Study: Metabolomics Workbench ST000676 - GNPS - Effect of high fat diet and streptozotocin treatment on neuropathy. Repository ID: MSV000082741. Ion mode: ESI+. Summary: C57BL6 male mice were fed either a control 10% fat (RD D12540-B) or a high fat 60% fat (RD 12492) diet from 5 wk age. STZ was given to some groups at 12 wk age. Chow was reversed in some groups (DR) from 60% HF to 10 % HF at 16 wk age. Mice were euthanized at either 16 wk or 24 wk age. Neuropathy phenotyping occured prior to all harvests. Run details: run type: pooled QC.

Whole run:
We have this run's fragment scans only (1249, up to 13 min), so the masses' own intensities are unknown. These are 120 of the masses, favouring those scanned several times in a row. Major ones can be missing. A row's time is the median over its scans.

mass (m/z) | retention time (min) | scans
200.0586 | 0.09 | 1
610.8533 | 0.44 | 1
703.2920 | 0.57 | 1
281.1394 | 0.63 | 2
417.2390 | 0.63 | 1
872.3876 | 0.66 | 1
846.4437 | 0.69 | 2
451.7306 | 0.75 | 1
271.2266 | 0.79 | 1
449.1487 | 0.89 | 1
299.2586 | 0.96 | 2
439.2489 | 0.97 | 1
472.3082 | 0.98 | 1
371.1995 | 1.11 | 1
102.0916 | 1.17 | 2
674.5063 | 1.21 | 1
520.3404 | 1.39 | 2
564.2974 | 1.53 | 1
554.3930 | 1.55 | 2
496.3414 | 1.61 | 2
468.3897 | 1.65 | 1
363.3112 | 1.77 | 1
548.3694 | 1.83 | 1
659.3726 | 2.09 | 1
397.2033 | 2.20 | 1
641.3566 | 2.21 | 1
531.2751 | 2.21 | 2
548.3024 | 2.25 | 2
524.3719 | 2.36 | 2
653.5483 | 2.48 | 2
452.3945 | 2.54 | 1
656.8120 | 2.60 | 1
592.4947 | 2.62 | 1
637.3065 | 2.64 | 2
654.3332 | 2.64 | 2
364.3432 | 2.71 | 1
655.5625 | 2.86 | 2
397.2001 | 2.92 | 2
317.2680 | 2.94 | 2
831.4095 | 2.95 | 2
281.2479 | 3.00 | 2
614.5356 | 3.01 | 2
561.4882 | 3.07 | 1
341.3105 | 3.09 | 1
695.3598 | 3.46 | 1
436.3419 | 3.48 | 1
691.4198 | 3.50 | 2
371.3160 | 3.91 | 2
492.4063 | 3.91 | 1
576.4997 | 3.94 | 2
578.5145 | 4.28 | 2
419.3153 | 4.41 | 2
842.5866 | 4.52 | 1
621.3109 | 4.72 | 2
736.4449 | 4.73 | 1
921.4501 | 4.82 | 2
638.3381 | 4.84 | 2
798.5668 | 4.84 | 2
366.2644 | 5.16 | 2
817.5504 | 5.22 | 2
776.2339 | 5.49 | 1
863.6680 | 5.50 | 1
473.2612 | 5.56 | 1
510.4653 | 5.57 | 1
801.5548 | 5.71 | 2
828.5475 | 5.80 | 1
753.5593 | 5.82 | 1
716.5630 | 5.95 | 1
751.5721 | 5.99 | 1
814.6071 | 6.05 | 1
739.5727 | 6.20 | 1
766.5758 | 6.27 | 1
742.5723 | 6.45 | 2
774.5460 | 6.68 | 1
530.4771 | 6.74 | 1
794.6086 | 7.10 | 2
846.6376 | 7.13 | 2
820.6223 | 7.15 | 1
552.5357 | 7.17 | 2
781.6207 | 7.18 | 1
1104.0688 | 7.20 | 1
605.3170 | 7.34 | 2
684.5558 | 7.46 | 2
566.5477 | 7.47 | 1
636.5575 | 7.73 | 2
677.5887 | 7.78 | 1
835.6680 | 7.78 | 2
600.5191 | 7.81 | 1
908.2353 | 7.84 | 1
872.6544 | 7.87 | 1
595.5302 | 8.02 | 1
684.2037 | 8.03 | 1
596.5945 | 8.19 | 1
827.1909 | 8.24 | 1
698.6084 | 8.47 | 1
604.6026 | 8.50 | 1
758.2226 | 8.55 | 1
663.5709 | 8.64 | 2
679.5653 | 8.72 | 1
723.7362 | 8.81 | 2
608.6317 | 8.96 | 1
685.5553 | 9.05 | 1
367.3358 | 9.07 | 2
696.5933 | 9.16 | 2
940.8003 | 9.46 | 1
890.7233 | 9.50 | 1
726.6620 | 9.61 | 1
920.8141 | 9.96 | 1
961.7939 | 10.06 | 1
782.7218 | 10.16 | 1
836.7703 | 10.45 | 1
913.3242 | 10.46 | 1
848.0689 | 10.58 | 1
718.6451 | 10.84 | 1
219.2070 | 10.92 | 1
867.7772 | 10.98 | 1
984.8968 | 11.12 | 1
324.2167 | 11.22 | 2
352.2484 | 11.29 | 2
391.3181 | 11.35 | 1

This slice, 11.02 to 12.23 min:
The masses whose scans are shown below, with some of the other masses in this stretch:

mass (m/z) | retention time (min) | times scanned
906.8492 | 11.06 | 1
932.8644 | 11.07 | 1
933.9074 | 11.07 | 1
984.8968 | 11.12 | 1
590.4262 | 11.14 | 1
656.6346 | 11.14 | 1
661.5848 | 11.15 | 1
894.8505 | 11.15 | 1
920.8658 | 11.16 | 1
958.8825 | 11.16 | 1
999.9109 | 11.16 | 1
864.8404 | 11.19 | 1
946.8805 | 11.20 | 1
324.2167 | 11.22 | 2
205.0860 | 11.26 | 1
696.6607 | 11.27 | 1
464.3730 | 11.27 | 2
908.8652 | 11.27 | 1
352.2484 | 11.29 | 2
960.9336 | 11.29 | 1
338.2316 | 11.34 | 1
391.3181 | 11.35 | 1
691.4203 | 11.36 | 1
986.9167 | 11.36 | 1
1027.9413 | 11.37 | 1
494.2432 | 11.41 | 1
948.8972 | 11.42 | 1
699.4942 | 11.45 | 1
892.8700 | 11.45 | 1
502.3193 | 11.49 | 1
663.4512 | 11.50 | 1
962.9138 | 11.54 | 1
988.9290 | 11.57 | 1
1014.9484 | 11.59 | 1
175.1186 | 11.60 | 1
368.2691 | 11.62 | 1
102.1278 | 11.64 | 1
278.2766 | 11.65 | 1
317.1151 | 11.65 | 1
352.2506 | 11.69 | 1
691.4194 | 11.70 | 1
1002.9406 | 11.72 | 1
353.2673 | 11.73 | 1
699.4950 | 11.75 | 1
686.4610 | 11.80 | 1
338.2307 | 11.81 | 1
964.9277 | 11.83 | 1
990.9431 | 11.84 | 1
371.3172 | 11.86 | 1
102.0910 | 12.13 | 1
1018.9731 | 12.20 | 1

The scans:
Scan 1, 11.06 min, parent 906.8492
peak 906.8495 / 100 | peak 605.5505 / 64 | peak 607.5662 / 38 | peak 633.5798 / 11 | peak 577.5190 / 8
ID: Level 3: TG 54:1 | C57H108O6 | [M+NH4]+.
Fragment ions: 577.5190 C37H69O4+; 605.5505 C39H73O4+; 607.5662 C39H75O4+; 633.5798 C41H77O4+; 906.8495 C57H112NO6+ (precursor)

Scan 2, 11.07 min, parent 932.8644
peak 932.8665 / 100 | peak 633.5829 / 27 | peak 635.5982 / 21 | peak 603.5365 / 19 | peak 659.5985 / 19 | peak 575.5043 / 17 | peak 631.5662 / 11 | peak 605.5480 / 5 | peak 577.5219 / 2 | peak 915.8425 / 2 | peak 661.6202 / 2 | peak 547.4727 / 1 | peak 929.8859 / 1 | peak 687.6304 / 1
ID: triacylglycerol; TG 56:2; C59H110O6; [M+NH4]+.
Fragment ions: 575.5043 C37H67O4+; 577.5219 C37H69O4+; 603.5365 C39H71O4+; 605.5480 C39H73O4+; 631.5662 C41H75O4+; 633.5829 C41H77O4+; 635.5982 C41H79O4+; 659.5985 C43H79O4+; 915.8425 C59H111O6+ loss of NH3; 932.8665 C59H114NO6+ (precursor)

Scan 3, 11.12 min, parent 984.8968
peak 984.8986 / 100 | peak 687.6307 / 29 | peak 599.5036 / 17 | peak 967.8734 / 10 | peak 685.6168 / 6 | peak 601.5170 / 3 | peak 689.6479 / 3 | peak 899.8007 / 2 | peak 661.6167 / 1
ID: [M+NH4]+ of TG 60:4, C63H114O6 (rule-based lipid annotation).
Fragment ions: 599.5036 C39H67O4+; 601.5170 C39H69O4+; 685.6168 C45H81O4+; 687.6307 C45H83O4+; 689.6479 C45H85O4+; 967.8734 C63H115O6+ loss of NH3; 984.8986 C63H118NO6+ (precursor)

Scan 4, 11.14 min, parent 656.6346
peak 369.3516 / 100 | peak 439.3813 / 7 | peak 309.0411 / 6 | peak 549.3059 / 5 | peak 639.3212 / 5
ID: [M+NH4]+ of CE 17:0, C44H78O2 (rule-based lipid annotation).
Fragment ions: 369.3516 C27H45+

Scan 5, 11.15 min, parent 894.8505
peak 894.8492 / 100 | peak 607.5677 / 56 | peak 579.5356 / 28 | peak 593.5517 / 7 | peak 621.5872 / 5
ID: Level 3: TG 53:0 | C56H108O6 | [M+NH4]+.
Fragment ions: 579.5356 C37H71O4+; 593.5517 C38H73O4+; 607.5677 C39H75O4+; 894.8492 C56H112NO6+ (precursor)

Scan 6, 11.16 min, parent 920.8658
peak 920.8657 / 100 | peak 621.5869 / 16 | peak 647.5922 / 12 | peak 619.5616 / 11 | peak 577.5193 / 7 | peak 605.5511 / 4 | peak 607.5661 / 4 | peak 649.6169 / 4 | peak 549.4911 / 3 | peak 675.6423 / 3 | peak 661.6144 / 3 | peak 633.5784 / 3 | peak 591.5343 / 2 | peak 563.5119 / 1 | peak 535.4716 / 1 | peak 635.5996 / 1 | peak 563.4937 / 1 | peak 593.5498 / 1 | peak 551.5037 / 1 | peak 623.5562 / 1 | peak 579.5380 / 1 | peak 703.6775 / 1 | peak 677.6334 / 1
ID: [M+NH4]+ of TG 55:1, C58H110O6 (rule-based lipid annotation).
Fragment ions: 535.4716 C34H63O4+; 551.5037 C35H67O4+; 577.5193 C37H69O4+; 591.5343 C38H71O4+; 593.5498 C38H73O4+; 605.5511 C39H73O4+; 607.5661 C39H75O4+; 635.5996 C41H79O4+; 661.6144 C43H81O4+; 920.8657 C58H114NO6+ (precursor)

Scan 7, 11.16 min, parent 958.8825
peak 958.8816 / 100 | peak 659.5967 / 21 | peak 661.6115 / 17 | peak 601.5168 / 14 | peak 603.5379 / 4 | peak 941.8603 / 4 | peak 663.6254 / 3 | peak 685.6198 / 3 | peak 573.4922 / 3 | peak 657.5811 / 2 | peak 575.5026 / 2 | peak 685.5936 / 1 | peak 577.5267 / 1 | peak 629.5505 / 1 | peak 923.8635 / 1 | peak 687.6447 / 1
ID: Level 3: TG 58:3 | C61H112O6 | [M+NH4]+.
Fragment ions: 575.5026 C37H67O4+; 601.5168 C39H69O4+; 603.5379 C39H71O4+; 629.5505 C41H73O4+; 657.5811 C43H77O4+; 659.5967 C43H79O4+; 661.6115 C43H81O4+; 958.8816 C61H116NO6+ (precursor)

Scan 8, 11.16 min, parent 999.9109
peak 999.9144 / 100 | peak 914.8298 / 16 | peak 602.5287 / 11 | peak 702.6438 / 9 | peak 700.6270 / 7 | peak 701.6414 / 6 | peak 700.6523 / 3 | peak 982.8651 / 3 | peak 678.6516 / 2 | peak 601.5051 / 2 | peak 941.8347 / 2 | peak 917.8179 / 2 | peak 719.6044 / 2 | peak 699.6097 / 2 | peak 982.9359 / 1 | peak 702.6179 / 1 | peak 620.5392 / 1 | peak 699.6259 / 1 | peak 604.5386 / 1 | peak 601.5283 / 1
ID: Best ion formula, uncertain: C64H120NO6+. What was isolated is the M+1 isotope of that ion. Estimated probability 0.72.

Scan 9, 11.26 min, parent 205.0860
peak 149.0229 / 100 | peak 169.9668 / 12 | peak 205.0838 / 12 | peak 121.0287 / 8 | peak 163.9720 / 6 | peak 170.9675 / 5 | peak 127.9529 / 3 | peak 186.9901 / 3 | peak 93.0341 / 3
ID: [M+H-H2O]+ of C12H14O4; probably Monobutyl phthalate, CCCCOC(=O)c1ccccc1C(=O)O or a near isomer. Estimated probability 0.83.
Fragment ions: 121.0287 C7H5O2+ loss of C5H8O; 149.0229 C8H5O3+ loss of C4H8; 205.0838 C12H13O3+ (precursor)
Structure candidates for C12H14O4 [M+H-H2O]+, most likely first: Monobutyl phthalate, CCCCOC(=O)c1ccccc1C(=O)O (0.39); something else (0.61)

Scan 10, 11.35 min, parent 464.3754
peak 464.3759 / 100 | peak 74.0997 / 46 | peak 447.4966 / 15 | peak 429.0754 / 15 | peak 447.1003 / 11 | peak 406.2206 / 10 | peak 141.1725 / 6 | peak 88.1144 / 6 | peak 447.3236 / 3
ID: Best ion formula, uncertain: C28H50NO4+. A better scan would help confirm this.

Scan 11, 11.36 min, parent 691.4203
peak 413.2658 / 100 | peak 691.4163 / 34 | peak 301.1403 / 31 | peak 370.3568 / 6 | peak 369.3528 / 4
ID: Best ion formula, uncertain: C40H60NaO8+. Estimated probability 0.68.
Fragment ions: 301.1403 C16H22NaO4+; 413.2658 C24H38NaO4+; 691.4163 C40H60NaO8+ (precursor)

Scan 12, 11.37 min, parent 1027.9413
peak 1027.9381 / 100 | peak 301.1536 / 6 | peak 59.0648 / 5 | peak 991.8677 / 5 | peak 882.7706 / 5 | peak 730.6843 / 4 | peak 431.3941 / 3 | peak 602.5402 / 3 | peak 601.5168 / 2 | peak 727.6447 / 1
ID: The ion is C65H123N2O6+. This ion alone may not settle the call. Estimated probability 0.95.
Fragment ions: 301.1536 C17H21N2O3+; 602.5402 C38H70N2O3+•; 727.6447 C47H85NO4+•; 730.6843 C48H90O4+•; 882.7706 C57H102O6+•; 1027.9381 C65H123N2O6+ (precursor)

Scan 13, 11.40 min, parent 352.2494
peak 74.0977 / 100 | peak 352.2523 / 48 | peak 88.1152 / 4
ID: The ion is C20H34NO4+. A better scan would help confirm this.

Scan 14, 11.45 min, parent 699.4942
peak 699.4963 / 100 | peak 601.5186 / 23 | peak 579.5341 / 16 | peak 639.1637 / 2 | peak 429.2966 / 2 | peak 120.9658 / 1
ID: Likely formula C37H73O8P ([M+Na]+, ion C37H73NaO8P+). Estimated probability 0.99.
Fragment ions: 429.2966 C20H46O7P+; 579.5341 C35H72NaO4+; 601.5186 C37H70NaO4+ loss of H3PO4; 699.4963 C37H73NaO8P+ (precursor)

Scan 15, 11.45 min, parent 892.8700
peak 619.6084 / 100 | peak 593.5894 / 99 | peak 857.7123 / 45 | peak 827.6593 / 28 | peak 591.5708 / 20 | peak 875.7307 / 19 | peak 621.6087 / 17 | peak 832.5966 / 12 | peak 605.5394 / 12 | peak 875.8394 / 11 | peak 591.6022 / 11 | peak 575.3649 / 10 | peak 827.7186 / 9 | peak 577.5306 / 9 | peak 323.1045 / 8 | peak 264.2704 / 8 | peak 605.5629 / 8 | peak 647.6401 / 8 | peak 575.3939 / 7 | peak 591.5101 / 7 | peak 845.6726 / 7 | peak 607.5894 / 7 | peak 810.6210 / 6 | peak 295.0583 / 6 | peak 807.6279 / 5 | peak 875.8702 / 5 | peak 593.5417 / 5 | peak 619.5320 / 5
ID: The ion is C57H114NO5+. A better scan would help confirm this.

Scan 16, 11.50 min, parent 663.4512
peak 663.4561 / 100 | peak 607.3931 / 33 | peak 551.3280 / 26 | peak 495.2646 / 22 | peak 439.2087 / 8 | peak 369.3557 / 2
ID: [M+H]+ of C42H63O4P; probably Tris(2,4-di-tert-butylphenyl)phosphate, CC(C)(C)c1ccc(OP(=O)(Oc2ccc(C(C)(C)C)cc2C(C)(C)C)Oc2ccc(C(C)(C)C)cc2C(C)(C)C)c(C(C)(C)C)c1 or a near isomer. Estimated probability 0.74.
Fragment ions: 495.2646 C30H40O4P+; 551.3280 C34H48O4P+; 607.3931 C38H56O4P+ loss of C4H8; 663.4561 C42H64O4P+ (precursor)
Structure candidates for C42H63O4P [M+H]+, most likely first: Tris(2,4-di-tert-butylphenyl)phosphate, CC(C)(C)c1ccc(OP(=O)(Oc2ccc(C(C)(C)C)cc2C(C)(C)C)Oc2ccc(C(C)(C)C)cc2C(C)(C)C)c(C(C)(C)C)c1 (0.39); tris(3,5-ditert-butylphenyl) phosphate, CC(C)(C)c1cc(OP(=O)(Oc2cc(C(C)(C)C)cc(C(C)(C)C)c2)Oc2cc(C(C)(C)C)cc(C(C)(C)C)c2)cc(C(C)(C)C)c1 (0.04); something else (0.57)

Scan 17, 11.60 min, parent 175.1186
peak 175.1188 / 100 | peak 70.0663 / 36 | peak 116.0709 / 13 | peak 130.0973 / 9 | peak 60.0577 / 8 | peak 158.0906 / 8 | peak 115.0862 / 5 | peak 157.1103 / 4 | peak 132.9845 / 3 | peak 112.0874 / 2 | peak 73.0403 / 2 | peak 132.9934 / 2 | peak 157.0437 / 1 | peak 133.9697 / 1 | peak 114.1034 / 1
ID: [M+H]+, C6H14N4O2, N=C(N)NCCCC(N)C(=O)O, Arginine [level 2].
Fragment ions: 112.0874 C5H10N3+ loss of CH5NO2; 114.1034 C5H12N3+ loss of CH3NO2; 115.0862 C5H11N2O+ loss of CH4N2O; 116.0709 C5H10NO2+ (piece *CCCC(N)C(=O)O); 130.0973 C5H12N3O+ loss of CH3NO; 175.1188 C6H15N4O2+ (precursor)

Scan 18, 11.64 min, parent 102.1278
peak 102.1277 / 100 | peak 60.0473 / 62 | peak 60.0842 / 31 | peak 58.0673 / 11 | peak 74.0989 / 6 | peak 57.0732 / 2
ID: Best ion formula, uncertain: C6H16N+.

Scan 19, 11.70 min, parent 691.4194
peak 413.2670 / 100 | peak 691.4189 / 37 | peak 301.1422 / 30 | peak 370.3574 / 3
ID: Best ion formula, uncertain: C40H60NaO8+. Estimated probability 0.68.

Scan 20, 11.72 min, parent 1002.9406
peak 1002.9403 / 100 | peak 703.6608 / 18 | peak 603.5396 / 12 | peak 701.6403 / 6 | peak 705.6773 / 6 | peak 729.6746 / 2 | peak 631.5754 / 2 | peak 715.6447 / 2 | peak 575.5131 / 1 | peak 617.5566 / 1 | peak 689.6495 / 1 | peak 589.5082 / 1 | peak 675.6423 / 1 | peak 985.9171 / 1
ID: Lipid: TG 61:2 (C64H120O6, [M+NH4]+). Sum composition; the individual chains are not resolved.
Fragment ions: 703.6608 C46H87O4+; 705.6773 C46H89O4+; 729.6746 C48H89O4+; 1002.9403 C64H124NO6+ (precursor)

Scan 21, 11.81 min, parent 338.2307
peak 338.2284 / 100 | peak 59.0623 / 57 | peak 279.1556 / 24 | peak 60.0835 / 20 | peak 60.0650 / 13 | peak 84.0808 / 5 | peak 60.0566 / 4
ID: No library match. No formula scored well. Losses from the precursor: C3H9N to 279.1556. Fragments with one fitting formula: 84.0808 C5H10N+.

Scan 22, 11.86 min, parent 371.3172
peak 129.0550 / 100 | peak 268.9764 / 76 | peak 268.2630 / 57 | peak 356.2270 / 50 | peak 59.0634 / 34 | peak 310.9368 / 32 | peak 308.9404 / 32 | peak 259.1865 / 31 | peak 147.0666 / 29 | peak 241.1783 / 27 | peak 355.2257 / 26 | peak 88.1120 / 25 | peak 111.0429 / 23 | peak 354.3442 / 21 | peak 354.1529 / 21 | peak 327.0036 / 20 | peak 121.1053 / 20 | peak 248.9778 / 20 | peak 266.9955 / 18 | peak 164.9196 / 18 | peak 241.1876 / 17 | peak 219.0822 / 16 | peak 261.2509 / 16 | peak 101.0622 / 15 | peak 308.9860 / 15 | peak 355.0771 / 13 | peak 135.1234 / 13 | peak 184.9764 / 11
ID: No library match. No formula scored well. Fragments with one fitting formula: 147.0666 C7H7N4+, 129.0550 C6H9O3+, 88.1120 C5H14N+.

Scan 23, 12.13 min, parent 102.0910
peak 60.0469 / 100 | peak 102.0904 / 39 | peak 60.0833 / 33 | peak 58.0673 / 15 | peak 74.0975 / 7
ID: Best ion formula, uncertain: C5H12NO+.

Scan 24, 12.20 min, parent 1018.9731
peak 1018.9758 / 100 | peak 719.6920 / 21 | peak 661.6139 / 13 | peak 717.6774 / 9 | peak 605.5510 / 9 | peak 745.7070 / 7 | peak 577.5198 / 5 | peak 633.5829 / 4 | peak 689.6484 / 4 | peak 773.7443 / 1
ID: Level 3: TG 62:1 | C65H124O6 | [M+NH4]+.
Fragment ions: 577.5198 C37H69O4+; 605.5510 C39H73O4+; 633.5829 C41H77O4+; 661.6139 C43H81O4+; 717.6774 C47H89O4+; 719.6920 C47H91O4+; 745.7070 C49H93O4+; 1018.9758 C65H128NO6+ (precursor)

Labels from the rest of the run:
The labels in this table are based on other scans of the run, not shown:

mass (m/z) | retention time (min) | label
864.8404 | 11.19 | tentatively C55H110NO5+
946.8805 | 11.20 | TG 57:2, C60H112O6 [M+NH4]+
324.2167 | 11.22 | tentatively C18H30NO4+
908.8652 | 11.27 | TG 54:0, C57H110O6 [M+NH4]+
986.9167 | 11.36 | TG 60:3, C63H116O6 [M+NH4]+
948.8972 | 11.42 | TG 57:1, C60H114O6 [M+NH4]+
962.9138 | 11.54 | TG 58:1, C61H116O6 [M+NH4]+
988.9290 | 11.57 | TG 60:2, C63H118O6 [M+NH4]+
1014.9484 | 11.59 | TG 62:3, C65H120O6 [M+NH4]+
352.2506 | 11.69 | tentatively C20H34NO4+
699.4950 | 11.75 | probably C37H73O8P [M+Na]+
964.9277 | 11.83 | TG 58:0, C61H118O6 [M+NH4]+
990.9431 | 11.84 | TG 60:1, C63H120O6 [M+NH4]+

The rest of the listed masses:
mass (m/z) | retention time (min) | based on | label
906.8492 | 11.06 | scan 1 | TG 54:1, C57H108O6 [M+NH4]+
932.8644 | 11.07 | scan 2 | TG 56:2, C59H110O6 [M+NH4]+
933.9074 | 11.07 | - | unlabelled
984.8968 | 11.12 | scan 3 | TG 60:4, C63H114O6 [M+NH4]+
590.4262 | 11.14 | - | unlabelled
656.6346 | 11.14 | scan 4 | CE 17:0, C44H78O2 [M+NH4]+
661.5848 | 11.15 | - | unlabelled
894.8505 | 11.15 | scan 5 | TG 53:0, C56H108O6 [M+NH4]+
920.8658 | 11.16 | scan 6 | TG 55:1, C58H110O6 [M+NH4]+
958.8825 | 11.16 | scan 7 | TG 58:3, C61H112O6 [M+NH4]+
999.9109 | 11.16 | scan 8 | perhaps an isotope peak of C64H120NO6+
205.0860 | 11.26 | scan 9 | likely Monobutyl phthalate or an isomer, C12H14O4 [M+H-H2O]+, usually a lab contaminant
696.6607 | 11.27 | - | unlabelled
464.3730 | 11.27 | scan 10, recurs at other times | tentatively C28H50NO4+ (perhaps background, or a peak's tail)
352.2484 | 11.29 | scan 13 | probably C20H34NO4+
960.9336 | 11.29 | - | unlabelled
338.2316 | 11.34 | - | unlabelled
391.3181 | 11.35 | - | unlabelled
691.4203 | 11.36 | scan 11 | tentatively C40H60NaO8+
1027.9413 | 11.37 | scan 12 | probably C65H123N2O6+
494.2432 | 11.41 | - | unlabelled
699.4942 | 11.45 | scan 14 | probably C37H73O8P [M+Na]+
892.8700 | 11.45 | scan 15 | probably C57H114NO5+
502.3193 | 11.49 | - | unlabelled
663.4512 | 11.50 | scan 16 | likely Tris(2,4-di-tert-butylphenyl)phosphate or an isomer, C42H63O4P [M+H]+, usually a lab contaminant
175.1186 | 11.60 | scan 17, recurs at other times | putatively Arginine, C6H14N4O2 [M+H]+ (perhaps background, or a peak's tail)
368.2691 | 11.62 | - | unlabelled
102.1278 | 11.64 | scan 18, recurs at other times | tentatively C6H16N+ (perhaps background, or a peak's tail)
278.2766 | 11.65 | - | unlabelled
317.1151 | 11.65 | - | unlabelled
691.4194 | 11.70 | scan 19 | tentatively C40H60NaO8+
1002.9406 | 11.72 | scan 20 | TG 61:2, C64H120O6 [M+NH4]+
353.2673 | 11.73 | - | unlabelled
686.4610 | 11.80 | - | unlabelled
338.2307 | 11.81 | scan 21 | unlabelled
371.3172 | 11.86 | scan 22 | unlabelled
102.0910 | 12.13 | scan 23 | tentatively C5H12NO+
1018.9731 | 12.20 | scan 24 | TG 62:1, C65H124O6 [M+NH4]+